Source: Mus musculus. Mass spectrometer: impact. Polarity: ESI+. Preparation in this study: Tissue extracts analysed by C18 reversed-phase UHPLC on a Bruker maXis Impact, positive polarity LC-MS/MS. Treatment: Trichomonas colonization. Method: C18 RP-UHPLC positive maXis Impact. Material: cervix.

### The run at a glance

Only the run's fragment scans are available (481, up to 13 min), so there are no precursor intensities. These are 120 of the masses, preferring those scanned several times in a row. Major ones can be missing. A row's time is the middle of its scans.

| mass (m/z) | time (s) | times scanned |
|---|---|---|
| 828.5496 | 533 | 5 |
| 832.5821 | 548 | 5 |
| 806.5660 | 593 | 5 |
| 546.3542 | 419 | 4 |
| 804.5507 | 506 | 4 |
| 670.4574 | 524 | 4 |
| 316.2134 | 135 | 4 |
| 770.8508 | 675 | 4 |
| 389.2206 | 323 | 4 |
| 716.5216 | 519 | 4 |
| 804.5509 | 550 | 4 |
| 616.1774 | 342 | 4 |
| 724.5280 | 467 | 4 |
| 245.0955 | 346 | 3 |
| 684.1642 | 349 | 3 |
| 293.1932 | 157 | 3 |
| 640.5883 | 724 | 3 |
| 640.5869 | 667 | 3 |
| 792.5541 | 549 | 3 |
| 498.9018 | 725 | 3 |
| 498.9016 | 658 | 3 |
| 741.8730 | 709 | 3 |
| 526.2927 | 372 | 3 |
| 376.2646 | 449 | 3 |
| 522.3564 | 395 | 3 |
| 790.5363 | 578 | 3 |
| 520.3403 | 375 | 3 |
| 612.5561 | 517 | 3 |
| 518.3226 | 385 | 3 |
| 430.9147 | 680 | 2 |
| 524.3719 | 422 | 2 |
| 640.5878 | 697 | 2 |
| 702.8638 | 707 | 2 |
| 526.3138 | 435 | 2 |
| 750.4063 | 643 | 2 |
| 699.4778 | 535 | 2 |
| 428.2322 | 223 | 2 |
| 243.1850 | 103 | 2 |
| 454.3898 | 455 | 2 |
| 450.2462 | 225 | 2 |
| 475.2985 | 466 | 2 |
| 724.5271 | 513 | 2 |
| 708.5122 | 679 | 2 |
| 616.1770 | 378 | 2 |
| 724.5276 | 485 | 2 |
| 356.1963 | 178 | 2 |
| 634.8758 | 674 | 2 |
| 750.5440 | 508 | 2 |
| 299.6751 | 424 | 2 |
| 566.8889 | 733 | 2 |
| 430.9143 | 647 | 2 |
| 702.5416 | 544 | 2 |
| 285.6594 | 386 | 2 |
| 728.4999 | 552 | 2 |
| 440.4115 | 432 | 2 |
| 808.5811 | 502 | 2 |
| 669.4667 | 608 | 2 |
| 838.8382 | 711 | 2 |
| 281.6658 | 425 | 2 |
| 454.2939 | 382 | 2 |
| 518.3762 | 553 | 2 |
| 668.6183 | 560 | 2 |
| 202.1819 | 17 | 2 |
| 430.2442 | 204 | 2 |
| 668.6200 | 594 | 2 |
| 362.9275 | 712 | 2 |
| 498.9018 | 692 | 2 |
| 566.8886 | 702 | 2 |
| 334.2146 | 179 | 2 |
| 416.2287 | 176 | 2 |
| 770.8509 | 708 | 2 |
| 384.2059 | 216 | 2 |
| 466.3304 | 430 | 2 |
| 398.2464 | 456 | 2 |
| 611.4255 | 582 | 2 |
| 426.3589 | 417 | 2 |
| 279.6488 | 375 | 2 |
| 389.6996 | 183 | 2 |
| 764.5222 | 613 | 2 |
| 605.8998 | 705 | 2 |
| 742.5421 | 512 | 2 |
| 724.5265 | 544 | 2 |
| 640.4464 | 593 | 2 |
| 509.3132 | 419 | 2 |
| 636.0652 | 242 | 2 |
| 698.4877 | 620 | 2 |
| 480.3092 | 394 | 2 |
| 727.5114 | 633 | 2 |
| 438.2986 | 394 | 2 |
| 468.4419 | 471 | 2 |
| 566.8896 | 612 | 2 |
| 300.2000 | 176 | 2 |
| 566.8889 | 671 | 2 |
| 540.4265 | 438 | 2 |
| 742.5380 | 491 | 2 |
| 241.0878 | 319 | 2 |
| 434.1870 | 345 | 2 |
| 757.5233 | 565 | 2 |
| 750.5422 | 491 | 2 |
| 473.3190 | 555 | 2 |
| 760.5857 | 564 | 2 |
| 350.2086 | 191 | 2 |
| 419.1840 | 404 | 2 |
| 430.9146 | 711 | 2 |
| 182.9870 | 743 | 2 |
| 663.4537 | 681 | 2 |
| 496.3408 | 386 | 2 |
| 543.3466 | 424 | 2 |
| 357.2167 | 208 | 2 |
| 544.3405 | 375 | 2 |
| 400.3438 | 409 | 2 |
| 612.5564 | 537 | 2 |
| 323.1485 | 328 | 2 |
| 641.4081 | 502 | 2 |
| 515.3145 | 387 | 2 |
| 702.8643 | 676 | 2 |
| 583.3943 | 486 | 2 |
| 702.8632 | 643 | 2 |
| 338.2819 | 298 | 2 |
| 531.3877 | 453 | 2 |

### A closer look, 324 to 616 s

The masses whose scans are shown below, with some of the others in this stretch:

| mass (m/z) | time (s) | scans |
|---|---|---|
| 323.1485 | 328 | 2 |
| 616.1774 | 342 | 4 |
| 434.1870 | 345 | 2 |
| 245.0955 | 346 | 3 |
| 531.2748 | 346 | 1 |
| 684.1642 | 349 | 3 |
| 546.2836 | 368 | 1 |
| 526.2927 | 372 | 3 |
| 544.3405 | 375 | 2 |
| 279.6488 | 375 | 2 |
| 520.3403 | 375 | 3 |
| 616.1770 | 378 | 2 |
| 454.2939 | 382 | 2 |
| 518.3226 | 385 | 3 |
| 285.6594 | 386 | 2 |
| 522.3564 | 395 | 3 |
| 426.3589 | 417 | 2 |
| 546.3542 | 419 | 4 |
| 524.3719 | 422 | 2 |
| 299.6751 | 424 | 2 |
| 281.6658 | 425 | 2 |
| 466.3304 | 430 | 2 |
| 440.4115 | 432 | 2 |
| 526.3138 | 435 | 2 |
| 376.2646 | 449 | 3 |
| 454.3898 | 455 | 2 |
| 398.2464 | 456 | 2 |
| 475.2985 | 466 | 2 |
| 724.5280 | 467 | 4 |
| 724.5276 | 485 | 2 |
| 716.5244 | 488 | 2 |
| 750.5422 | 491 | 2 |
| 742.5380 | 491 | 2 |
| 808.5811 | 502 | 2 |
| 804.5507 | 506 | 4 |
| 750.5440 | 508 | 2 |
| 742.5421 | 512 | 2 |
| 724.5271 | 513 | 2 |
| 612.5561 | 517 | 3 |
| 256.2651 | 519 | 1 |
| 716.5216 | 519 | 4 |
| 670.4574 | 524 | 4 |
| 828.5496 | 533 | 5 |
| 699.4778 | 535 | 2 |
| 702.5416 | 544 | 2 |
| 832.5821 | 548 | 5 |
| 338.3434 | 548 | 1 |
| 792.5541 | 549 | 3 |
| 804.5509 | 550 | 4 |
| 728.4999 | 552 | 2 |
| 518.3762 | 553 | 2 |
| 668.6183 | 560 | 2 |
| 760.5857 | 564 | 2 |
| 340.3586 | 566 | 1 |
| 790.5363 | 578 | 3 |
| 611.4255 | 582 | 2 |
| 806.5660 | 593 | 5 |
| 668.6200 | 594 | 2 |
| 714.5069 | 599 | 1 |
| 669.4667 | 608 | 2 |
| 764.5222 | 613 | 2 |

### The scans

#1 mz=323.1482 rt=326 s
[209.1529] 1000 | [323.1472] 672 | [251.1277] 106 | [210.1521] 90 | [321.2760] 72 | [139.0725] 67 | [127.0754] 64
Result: Best ion formula, uncertain: C15H24NaO6+. A better scan would help confirm this.
Assigned peaks: 323.1472: C15H24NaO6+ (precursor); 251.1277: C12H20NaO4+ (loss of C3H4O2); 209.1529: C11H22NaO2+; 127.0754: C5H12NaO2+

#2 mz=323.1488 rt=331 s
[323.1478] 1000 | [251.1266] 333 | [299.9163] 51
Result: Best ion formula, uncertain: C15H24NaO6+. A better scan would help confirm this.
Assigned peaks: 323.1478: C15H24NaO6+ (precursor); 251.1266: C12H20NaO4+ (loss of C3H4O2)

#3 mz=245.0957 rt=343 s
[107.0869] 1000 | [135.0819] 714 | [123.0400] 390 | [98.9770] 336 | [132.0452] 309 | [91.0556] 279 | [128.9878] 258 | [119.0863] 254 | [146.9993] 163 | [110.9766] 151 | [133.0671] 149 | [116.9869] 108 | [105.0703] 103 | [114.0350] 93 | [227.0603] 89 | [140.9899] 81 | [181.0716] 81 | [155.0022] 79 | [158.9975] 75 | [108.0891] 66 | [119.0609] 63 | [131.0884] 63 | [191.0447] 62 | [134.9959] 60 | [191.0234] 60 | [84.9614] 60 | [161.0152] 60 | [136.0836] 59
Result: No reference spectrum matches. No confident formula. Fragments with one fitting formula: 119.0863 C9H11+, 107.0869 C8H11+, 91.0556 C7H7+. Often a marker: 91.0556 (benzyl or tropylium); isomers are possible.

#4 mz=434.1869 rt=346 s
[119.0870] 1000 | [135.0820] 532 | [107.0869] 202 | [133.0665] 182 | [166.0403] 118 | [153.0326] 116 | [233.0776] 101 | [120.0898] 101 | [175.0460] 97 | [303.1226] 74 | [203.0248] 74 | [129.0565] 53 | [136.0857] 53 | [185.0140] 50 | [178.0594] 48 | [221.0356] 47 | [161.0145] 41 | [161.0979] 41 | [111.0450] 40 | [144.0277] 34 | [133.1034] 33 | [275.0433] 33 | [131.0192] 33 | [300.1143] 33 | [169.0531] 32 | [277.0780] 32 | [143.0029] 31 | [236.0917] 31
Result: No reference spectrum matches. No confident formula. Fragments with one fitting formula: 129.0565 C6H9O3+, 119.0870 C9H11+, 107.0869 C8H11+.

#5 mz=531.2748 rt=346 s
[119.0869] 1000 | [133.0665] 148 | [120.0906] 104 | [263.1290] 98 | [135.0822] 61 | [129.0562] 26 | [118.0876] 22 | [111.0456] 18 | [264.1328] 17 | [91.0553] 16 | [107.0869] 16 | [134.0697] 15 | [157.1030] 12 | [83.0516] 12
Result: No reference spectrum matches. No confident formula. Fragments with one fitting formula: 135.0822 C9H11O+, 119.0869 C9H11+.

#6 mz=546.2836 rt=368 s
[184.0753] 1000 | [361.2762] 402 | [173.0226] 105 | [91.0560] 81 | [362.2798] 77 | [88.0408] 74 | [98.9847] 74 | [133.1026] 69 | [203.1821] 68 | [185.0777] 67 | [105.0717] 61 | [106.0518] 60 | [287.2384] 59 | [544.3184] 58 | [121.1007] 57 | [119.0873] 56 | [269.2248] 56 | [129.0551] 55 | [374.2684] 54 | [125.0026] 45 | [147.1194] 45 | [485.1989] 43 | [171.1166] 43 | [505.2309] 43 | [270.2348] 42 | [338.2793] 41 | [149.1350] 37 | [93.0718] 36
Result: Likely formula C26H44NO9P ([M+H]+, ion C26H45NO9P+). Likely class: Glycerophospholipids.
Assigned peaks: 361.2762: C23H37O3+; 287.2384: C20H31O+; 203.1821: C15H23+; 184.0753: C5H15NO4P+; 173.0226: C3H10O6P+; 147.1194: C11H15+; 133.1026: C10H13+; 129.0551: C6H9O3+; 119.0873: C9H11+; 106.0518: C3H8NO3+; 105.0717: C8H9+; 98.9847: H4O4P+; 91.0560: C7H7+; 88.0408: C3H6NO2+

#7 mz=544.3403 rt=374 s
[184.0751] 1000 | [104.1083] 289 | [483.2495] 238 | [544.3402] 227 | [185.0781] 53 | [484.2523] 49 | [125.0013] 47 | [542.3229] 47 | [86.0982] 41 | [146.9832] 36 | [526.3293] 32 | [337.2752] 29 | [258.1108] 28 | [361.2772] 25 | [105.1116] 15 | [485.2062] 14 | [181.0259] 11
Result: Probably LPC 20:4, C28H50NO7P, as [M+H]+.
Assigned peaks: 544.3402: C28H51NO7P+ (precursor); 184.0751: C5H15NO4P+; 125.0013: C2H6O4P+; 104.1083: C5H14NO+; 86.0982: C5H12N+

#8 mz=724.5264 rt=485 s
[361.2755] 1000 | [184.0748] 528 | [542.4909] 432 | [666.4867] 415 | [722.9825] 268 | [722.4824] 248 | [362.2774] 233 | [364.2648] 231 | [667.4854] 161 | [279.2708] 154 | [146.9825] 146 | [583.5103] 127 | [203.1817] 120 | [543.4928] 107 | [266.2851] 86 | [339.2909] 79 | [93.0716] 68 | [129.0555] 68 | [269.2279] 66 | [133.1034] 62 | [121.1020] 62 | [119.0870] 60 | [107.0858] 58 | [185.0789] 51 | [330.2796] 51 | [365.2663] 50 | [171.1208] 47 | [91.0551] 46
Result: The ion is C41H75NO7P+. Likely class: Glycerophospholipids.
Assigned peaks: 583.5103: C39H67O3+; 361.2755: C23H37O3+; 339.2909: C21H39O3+; 279.2708: C19H35O+; 269.2279: C20H29+; 266.2851: C18H36N+; 203.1817: C15H23+; 184.0748: C5H15NO4P+; 133.1034: C10H13+; 129.0555: C6H9O3+; 121.1020: C9H13+; 119.0870: C9H11+; 107.0858: C8H11+; 93.0716: C7H9+; 91.0551: C7H7+

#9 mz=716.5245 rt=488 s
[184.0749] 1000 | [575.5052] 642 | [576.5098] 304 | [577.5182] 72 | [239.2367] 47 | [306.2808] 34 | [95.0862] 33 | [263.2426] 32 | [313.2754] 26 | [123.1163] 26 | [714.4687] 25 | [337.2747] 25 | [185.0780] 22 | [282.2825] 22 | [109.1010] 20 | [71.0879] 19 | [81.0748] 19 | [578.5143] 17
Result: The ion is C39H75NO8P+.
Assigned peaks: 575.5052: C37H67O4+; 184.0749: C5H15NO4P+

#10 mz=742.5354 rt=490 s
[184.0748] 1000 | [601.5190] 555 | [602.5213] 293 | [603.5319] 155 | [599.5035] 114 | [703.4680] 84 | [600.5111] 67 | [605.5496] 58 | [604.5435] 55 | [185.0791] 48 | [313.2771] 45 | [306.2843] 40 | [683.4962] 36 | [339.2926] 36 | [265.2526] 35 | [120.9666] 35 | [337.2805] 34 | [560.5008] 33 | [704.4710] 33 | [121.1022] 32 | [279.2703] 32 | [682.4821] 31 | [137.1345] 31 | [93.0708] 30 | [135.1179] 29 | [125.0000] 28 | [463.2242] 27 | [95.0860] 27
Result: The ion is C41H77NO8P+.
Assigned peaks: 602.5213: C38H68NO4+; 313.2771: C19H37O3+; 306.2843: C20H36NO+; 184.0748: C5H15NO4P+

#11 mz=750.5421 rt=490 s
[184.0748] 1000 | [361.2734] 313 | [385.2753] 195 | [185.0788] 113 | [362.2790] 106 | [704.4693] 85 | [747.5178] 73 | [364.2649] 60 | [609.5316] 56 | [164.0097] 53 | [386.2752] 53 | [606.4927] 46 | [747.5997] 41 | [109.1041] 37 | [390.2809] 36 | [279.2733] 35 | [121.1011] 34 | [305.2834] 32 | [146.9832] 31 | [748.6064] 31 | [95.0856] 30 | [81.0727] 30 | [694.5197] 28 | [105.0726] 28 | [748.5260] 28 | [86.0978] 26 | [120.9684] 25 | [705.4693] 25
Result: The ion is C43H77NO7P+. Likely class: Glycerophospholipids.
Assigned peaks: 609.5316: C41H69O3+; 386.2752: C24H36NO3+; 184.0748: C5H15NO4P+

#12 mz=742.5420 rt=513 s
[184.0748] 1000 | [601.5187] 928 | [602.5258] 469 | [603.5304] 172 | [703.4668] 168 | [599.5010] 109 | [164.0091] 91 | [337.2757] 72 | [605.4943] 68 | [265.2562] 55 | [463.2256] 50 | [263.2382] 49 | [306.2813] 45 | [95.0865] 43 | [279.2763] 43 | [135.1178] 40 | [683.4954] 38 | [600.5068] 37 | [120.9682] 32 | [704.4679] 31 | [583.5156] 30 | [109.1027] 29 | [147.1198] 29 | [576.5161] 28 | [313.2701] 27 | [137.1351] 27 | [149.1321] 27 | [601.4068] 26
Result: The ion is C41H77NO8P+. Likely class: Glycerophospholipids.
Assigned peaks: 605.4943: C34H70O6P+; 337.2757: C21H37O3+; 306.2813: C20H36NO+; 265.2562: C18H33O+; 263.2382: C18H31O+; 184.0748: C5H15NO4P+; 95.0865: C7H11+

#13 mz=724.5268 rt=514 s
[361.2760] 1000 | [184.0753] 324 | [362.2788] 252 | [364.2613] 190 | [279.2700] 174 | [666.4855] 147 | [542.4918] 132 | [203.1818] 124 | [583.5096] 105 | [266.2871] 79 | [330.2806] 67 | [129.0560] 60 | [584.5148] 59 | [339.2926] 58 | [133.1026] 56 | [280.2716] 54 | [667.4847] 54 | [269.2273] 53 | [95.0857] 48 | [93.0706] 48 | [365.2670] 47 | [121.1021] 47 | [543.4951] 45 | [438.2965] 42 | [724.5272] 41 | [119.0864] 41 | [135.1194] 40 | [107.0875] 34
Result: The ion is C41H75NO7P+. Likely class: Glycerophospholipids.
Assigned peaks: 724.5272: C41H75NO7P+ (precursor); 361.2760: C23H37O3+; 339.2926: C21H39O3+; 330.2806: C22H36NO+; 279.2700: C19H35O+; 269.2273: C20H29+; 266.2871: C18H36N+; 203.1818: C15H23+; 184.0753: C5H15NO4P+; 133.1026: C10H13+; 129.0560: C6H9O3+; 121.1021: C9H13+; 119.0864: C9H11+; 95.0857: C7H11+; 93.0706: C7H9+

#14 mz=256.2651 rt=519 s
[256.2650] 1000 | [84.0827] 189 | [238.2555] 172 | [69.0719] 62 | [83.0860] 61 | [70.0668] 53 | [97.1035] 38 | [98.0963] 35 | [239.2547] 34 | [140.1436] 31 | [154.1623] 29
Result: Likely formula C16H33NO ([M+H]+, ion C16H34NO+).
Assigned peaks: 256.2650: C16H34NO+ (precursor); 238.2555: C16H32N+ (loss of H2O); 140.1436: C9H18N+; 98.0963: C6H12N+; 84.0827: C5H10N+; 83.0860: C6H11+; 70.0668: C4H8N+

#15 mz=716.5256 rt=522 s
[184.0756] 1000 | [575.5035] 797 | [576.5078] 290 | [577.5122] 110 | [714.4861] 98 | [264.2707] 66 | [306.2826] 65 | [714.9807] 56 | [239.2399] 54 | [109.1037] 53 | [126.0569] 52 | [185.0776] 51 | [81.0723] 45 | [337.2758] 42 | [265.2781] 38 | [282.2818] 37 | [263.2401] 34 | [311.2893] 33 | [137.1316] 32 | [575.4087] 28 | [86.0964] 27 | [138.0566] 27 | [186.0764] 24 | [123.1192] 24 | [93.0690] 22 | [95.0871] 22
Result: The ion is C39H75NO8P+.
Assigned peaks: 337.2758: C21H37O3+; 306.2826: C20H36NO+; 264.2707: C18H34N+; 239.2399: C16H31O+; 184.0756: C5H15NO4P+; 126.0569: C6H8NO2+

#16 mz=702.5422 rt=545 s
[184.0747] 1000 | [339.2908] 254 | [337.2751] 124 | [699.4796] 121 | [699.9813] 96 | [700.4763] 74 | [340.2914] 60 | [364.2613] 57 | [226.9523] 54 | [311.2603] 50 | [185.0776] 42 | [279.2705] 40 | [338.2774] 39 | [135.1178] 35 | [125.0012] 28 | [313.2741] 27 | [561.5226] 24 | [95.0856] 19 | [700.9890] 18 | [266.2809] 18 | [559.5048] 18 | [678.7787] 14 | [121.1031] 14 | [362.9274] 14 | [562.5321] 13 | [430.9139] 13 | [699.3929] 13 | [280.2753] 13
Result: The ion is C39H77NO7P+. Likely class: Glycerophospholipids.
Assigned peaks: 339.2908: C21H39O3+; 337.2751: C21H37O3+; 311.2603: C19H35O3+; 279.2705: C19H35O+; 184.0747: C5H15NO4P+

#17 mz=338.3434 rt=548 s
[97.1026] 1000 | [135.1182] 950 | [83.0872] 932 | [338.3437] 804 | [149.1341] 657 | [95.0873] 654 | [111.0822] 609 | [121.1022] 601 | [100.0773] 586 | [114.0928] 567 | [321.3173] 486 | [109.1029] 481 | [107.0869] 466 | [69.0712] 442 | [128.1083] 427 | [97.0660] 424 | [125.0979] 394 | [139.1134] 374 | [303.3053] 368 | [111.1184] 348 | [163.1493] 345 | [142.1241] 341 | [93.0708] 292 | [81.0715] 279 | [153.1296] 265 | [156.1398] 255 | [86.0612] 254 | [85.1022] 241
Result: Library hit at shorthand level: FA 22:1 amide | C22H43NO | [M+H]+.
Assigned peaks: 338.3437: C22H44NO+ (precursor); 321.3173: C22H41O+ (loss of NH3); 163.1493: C12H19+; 156.1398: C9H18NO+; 153.1296: C10H17O+; 149.1341: C11H17+; 142.1241: C8H16NO+; 139.1134: C9H15O+; 135.1182: C10H15+; 128.1083: C7H14NO+; 125.0979: C8H13O+; 121.1022: C9H13+; 114.0928: C6H12NO+; 111.1184: C8H15+; 111.0822: C7H11O+; 109.1029: C8H13+; 107.0869: C8H11+; 100.0773: C5H10NO+; 97.1026: C7H13+; 97.0660: C6H9O+; 95.0873: C7H11+; 93.0708: C7H9+; 86.0612: C4H8NO+; 85.1022: C6H13+; 83.0872: C6H11+; 81.0715: C6H9+; 69.0712: C5H9+

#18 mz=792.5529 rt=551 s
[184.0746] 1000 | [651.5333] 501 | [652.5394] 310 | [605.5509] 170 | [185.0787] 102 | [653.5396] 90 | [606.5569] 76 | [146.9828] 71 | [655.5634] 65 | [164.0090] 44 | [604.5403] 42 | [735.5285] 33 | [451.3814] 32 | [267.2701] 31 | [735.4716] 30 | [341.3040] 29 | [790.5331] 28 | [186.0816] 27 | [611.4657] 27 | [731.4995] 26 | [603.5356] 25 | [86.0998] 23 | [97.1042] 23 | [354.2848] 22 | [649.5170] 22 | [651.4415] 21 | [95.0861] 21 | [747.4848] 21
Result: The ion is C45H79NO8P+. Likely class: Glycerophospholipids.
Assigned peaks: 652.5394: C42H70NO4+; 184.0746: C5H15NO4P+

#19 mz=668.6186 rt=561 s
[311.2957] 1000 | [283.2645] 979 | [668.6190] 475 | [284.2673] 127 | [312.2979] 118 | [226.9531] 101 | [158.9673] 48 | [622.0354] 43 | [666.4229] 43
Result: Best ion formula, uncertain: C41H82NO5+.
Assigned peaks: 668.6190: C41H82NO5+ (precursor); 311.2957: C20H39O2+; 283.2645: C18H35O2+

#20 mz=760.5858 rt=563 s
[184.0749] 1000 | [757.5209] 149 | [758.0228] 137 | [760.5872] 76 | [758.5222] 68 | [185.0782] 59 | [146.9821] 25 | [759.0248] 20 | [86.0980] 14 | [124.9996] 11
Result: [M+H]+ of PC 34:1, C42H82NO8P.
Assigned peaks: 760.5872: C42H83NO8P+ (precursor); 184.0749: C5H15NO4P+

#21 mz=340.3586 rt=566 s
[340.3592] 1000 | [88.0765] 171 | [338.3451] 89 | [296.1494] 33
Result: The ion is C22H46NO+.
Assigned peaks: 340.3592: C22H46NO+ (precursor); 88.0765: C4H10NO+
Ranked candidates for C22H45NO [M+H]+: Docosanamide, CCCCCCCCCCCCCCCCCCCCCC(N)=O, p=0.11; 4-octadecylmorpholine, CCCCCCCCCCCCCCCCCCN1CCOCC1, p=0.05; 4-(16-methylheptadecyl)morpholine, CC(C)CCCCCCCCCCCCCCCN1CCOCC1, p=0.03; none of these, p=0.81

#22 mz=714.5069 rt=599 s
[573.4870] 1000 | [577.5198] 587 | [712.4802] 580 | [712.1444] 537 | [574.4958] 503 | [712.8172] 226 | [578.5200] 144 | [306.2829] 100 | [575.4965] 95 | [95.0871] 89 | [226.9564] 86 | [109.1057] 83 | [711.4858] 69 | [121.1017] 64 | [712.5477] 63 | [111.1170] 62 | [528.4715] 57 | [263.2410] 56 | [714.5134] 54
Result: [M+H]+ of PE 34:3, C39H72NO8P.
Assigned peaks: 714.5134: C39H73NO8P+ (precursor); 578.5200: C36H68NO4+; 306.2829: C20H36NO+; 263.2410: C18H31O+; 121.1017: C9H13+; 111.1170: C8H15+; 95.0871: C7H11+

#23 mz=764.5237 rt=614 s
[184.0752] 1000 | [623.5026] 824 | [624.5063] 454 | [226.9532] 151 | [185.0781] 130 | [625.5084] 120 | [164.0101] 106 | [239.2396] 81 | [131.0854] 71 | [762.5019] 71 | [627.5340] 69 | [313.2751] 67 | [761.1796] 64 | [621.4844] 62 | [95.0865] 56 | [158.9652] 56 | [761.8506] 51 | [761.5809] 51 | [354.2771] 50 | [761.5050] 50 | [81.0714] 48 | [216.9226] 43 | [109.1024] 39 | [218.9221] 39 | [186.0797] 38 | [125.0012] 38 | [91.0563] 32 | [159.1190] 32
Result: The ion is C43H75NO8P+. Likely class: Glycerophospholipids.
Assigned peaks: 313.2751: C19H37O3+; 239.2396: C16H31O+; 184.0752: C5H15NO4P+; 95.0865: C7H11+; 81.0714: C6H9+

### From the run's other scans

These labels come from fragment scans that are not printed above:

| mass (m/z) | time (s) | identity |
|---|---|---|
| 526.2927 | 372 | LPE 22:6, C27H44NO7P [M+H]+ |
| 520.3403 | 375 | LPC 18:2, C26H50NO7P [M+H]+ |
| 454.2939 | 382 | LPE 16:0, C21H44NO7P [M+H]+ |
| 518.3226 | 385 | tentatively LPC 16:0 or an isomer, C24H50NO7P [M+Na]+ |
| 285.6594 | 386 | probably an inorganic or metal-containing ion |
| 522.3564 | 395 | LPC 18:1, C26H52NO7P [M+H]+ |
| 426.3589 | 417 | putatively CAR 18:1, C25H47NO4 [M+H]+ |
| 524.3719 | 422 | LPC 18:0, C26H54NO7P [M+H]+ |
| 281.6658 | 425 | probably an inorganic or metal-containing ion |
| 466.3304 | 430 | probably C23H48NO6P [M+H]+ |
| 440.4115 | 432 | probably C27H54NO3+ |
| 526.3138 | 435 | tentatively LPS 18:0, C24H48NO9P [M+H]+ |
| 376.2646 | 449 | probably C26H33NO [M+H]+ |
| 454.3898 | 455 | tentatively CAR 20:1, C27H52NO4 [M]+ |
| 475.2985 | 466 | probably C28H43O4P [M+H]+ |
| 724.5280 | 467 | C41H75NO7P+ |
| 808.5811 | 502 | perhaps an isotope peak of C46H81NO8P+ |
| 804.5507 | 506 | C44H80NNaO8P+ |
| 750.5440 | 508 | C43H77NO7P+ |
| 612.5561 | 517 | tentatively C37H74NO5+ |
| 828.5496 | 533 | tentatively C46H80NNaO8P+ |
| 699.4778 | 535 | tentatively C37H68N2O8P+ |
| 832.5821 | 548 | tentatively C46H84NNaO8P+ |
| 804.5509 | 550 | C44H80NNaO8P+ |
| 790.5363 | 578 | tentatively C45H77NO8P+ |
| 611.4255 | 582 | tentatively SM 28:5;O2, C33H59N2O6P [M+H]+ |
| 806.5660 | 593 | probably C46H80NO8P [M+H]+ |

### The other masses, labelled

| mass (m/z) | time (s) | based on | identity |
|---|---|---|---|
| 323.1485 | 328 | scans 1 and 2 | tentatively C15H24NaO6+ |
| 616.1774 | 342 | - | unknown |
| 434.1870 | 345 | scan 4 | unknown |
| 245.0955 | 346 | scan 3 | unknown |
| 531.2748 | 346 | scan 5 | unknown |
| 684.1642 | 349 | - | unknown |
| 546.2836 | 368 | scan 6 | probably C26H44NO9P [M+H]+ |
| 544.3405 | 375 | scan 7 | likely LPC 20:4, C28H50NO7P [M+H]+ |
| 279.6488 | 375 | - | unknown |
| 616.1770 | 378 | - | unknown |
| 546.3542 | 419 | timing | probably [M+Na]+ of the molecule that gives 524.3719 (LPC 18:0) |
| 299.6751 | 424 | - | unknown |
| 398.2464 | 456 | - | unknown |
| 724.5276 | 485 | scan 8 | C41H75NO7P+ |
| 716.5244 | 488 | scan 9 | C39H75NO8P+ |
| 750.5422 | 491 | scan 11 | C43H77NO7P+ |
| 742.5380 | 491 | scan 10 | C41H77NO8P+ |
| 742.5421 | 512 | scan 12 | C41H77NO8P+ |
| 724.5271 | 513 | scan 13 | C41H75NO7P+ |
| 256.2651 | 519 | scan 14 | probably C16H33NO [M+H]+ |
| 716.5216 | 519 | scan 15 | C39H75NO8P+ |
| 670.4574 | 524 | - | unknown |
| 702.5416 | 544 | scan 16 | C39H77NO7P+ |
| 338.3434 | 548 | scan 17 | putatively FA 22:1 amide, C22H43NO [M+H]+, usually a lab contaminant |
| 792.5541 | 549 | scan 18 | C45H79NO8P+ |
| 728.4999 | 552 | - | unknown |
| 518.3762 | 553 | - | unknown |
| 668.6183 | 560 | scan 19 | tentatively C41H82NO5+ |
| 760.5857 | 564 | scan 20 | PC 34:1, C42H82NO8P [M+H]+ |
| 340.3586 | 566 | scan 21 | C22H46NO+ |
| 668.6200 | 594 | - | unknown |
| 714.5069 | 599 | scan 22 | PE 34:3, C39H72NO8P [M+H]+ |
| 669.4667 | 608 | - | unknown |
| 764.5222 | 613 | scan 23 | C43H75NO8P+ |

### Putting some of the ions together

- At 422 s, 2 masses probably come from one molecule, LPC 18:0 (C26H54NO7P): 524.3719 [M+H]+ and 546.3542 [M+Na]+.